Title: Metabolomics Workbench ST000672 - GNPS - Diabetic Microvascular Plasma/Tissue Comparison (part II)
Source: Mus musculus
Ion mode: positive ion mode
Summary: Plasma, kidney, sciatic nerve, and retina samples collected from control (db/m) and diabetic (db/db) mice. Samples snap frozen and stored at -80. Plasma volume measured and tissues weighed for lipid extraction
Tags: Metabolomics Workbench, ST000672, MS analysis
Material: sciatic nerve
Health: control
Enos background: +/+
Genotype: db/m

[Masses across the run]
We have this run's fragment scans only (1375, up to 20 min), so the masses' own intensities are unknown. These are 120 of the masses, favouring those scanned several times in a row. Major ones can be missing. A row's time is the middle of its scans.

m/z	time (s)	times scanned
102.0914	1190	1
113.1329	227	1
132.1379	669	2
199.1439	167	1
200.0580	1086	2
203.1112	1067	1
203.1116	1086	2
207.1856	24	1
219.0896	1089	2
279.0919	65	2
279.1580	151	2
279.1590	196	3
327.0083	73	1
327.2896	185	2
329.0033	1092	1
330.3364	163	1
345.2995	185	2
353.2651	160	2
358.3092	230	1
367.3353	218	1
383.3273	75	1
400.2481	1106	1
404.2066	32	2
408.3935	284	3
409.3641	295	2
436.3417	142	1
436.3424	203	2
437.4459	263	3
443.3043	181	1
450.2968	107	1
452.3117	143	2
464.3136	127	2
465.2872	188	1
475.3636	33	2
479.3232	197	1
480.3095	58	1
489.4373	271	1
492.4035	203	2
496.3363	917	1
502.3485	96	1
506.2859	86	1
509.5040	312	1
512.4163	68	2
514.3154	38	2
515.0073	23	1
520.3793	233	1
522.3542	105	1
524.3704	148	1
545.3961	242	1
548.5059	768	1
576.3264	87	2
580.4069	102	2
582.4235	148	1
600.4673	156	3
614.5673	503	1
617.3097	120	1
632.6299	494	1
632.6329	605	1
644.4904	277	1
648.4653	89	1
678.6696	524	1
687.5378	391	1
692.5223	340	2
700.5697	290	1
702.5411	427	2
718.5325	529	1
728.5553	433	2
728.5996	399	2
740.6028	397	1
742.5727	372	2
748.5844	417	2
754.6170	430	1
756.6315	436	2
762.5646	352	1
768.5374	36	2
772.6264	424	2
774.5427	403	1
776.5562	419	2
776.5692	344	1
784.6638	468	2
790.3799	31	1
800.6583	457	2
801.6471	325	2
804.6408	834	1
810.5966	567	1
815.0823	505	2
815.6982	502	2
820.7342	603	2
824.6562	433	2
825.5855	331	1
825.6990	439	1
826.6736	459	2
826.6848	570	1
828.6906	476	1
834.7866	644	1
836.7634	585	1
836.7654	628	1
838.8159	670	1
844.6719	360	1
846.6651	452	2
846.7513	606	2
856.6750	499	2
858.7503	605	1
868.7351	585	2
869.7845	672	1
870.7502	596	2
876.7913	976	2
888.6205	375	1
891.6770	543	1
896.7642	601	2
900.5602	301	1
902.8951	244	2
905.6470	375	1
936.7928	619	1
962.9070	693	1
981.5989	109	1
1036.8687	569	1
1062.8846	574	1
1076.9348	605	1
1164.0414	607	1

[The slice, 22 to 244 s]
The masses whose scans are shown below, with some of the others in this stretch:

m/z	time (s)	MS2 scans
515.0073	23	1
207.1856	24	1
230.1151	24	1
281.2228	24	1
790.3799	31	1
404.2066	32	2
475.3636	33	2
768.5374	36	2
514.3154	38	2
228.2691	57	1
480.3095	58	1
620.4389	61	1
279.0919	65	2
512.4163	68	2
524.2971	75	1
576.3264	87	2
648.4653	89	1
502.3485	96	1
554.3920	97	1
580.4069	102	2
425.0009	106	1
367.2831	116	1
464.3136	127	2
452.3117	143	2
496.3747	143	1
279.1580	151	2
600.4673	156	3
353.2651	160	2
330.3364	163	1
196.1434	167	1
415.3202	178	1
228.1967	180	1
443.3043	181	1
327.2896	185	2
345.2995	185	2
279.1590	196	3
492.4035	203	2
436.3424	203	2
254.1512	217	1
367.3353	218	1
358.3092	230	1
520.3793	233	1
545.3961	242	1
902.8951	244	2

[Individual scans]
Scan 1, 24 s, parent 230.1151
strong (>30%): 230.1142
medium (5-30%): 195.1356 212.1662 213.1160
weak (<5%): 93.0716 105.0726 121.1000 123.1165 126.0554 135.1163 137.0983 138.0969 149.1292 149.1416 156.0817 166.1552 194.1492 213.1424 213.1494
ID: Small ions: 135.1163 C10H15+, 123.1165 C9H15+.

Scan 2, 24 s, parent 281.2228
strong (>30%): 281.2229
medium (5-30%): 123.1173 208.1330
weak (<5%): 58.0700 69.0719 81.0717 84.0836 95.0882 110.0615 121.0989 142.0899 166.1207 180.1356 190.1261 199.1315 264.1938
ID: Formula candidates: C16H29N2O2+ 0.77. If right, neutral C16H28N2O2, [M+H]+. Under C16H29N2O2+: fragment formulas: 264.1938 C16H26NO2+, 208.1330 C12H18NO2+, 123.1173 C9H15+.

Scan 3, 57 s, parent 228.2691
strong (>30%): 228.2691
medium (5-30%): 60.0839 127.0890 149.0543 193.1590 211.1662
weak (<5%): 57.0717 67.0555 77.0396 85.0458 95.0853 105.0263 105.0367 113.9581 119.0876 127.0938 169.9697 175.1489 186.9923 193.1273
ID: Best ion formula, uncertain: C15H34N+. This spectrum alone may not be enough to confirm it.

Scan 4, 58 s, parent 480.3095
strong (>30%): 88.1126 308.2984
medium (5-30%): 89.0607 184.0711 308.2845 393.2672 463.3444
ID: Small ions: 89.0607 C4H9O2+, 88.1126 C5H14N+.

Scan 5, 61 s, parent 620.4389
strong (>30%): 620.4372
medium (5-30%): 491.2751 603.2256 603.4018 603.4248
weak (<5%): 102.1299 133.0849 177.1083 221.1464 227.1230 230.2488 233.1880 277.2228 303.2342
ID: Best ion formula, uncertain: C32H62NO10+. A better scan would help confirm this.

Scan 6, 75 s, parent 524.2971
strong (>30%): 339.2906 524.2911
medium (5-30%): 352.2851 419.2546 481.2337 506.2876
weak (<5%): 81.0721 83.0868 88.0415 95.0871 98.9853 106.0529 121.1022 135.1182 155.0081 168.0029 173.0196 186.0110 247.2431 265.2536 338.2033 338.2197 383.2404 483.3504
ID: C24H46NO9P, [M+H]+: LPS 18:1 or an isomer (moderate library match).
Peak assignments:
- 173.0196: C3H10O6P+
- 265.2536: C18H33O+
- 339.2906: C21H39O3+
- 352.2851: C21H38NO3+
- 419.2546: C21H40O6P+
- 506.2876: C24H45NO8P+ (H2O lost)

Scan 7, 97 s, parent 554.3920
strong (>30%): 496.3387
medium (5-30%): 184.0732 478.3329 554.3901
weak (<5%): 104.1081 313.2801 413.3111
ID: Formula candidates: C33H52N3O4+ 0.12.

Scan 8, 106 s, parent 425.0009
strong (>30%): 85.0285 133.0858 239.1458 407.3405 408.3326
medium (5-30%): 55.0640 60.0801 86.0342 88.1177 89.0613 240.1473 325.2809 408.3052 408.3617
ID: Small ions: 85.0285 C4H5O2+, 60.0801 C3H10N+.

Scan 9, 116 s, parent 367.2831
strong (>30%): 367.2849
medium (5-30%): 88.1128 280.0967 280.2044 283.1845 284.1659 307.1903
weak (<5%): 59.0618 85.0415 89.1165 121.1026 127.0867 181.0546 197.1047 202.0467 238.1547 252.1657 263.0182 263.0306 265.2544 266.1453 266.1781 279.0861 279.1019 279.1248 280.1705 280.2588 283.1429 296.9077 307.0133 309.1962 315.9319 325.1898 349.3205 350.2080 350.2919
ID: Small ions: 88.1128 C5H14N+.

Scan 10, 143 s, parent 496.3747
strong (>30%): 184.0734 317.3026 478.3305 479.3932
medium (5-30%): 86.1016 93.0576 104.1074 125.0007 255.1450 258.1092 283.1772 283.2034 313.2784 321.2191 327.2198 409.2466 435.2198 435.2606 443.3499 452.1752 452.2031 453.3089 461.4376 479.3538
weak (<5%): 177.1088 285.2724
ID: Ion C25H55NO6P+, likely [M+H]+ of C25H54NO6P; structure open.

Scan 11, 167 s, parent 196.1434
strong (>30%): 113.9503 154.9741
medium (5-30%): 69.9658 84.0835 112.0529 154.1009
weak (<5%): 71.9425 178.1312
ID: Best ion formula, uncertain: C10H18N3O+. This ion alone may not settle the call. Some main peaks are unassigned, so the spectrum may be mixed.

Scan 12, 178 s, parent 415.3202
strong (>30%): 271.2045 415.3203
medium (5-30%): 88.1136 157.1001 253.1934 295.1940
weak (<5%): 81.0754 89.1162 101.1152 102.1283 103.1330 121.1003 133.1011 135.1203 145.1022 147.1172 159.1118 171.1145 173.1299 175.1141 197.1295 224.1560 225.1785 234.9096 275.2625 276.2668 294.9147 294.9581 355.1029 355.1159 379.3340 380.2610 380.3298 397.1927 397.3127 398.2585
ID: Ion C27H43O3+, likely [M+H]+ of C27H42O3; structure open.
Possible structures for C27H42O3 [M+H]+ (probability):
- diosgenin, CC1CCC2(OC1)OC1CC3C4CC=C5CC(O)CCC5(C)C4CCC3(C)C1C2C: 0.30
- Pseudodiosgenin, CC1=C(CCC(C)CO)OC2CC3C4CC=C5CC(O)CCC5(C)C4CCC3(C)C12: 0.12
- other: 0.58
Peak assignments:
- 145.1022: C11H13+
- 147.1172: C11H15+
- 157.1001: C12H13+
- 253.1934: C19H25+
- 271.2045: C19H27O+
- 397.3127: C27H41O2+ (H2O lost)
- 415.3203: C27H43O3+ precursor

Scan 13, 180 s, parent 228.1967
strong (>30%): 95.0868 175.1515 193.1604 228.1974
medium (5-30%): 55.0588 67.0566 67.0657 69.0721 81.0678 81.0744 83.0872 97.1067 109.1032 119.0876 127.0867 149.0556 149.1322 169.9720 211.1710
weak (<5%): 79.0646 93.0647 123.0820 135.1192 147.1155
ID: The ion is C13H26NO2+. A better scan would help confirm this.

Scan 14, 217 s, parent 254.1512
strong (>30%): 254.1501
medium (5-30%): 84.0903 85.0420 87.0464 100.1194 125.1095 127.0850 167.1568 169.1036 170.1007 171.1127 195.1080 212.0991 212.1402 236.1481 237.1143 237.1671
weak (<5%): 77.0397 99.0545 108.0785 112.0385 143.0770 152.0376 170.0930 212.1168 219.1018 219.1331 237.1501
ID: Losses from the precursor: C5H7NO3 to 125.1095. Small ions: 77.0397 C6H5+.

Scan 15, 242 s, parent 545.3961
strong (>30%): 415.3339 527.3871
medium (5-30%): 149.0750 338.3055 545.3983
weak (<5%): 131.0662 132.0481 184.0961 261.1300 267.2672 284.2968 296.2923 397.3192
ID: Ion C29H57N2O5S+, likely [M+H]+ of C29H56N2O5S; structure open. Likely class: Fatty Acyls.
Possible structures for C29H56N2O5S [M+H]+ (probability):
- CCCCCCCCCCCCCCCCCC(=O)SCCNC(=O)CCNC(=O)C(O)C(C)(C)CO (in silico): 0.17
- other: 0.83
Peak assignments:
- 149.0750: C5H13N2OS+
- 338.3055: C21H40NO2+
- 527.3871: C29H55N2O4S+ (H2O lost)
- 545.3983: C29H57N2O5S+ precursor

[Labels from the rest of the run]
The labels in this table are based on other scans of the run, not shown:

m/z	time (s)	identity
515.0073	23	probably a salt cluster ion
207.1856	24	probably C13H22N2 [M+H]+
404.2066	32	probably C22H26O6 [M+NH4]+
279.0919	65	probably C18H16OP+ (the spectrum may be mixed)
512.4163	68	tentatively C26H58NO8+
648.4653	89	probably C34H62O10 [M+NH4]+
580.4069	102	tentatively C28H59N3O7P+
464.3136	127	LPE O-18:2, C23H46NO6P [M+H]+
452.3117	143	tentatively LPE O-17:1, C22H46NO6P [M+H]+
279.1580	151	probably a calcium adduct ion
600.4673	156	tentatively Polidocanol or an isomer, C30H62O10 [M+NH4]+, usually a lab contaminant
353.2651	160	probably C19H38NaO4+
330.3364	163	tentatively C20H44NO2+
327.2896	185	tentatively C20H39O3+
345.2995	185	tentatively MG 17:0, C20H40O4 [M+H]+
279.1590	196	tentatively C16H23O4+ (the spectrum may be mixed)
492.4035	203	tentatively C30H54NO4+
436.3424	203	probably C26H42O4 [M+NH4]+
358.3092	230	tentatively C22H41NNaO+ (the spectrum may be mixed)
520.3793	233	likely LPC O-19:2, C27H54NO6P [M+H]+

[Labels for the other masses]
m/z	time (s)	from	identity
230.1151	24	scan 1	not assigned
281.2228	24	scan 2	not assigned
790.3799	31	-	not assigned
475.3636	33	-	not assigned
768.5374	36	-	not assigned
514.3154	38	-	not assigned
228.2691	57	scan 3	tentatively C15H34N+
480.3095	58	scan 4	not assigned
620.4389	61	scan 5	tentatively C32H62NO10+
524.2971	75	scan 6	tentatively LPS 18:1 or an isomer, C24H46NO9P [M+H]+
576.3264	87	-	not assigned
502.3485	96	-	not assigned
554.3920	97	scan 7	not assigned
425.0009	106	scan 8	not assigned
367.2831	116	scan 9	not assigned
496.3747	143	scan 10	probably C25H54NO6P [M+H]+
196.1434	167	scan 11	tentatively C10H18N3O+ (the spectrum may be mixed)
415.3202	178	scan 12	probably C27H42O3 [M+H]+
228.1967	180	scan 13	probably C13H26NO2+
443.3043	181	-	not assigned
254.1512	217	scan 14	not assigned
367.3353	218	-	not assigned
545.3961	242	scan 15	probably C29H56N2O5S [M+H]+
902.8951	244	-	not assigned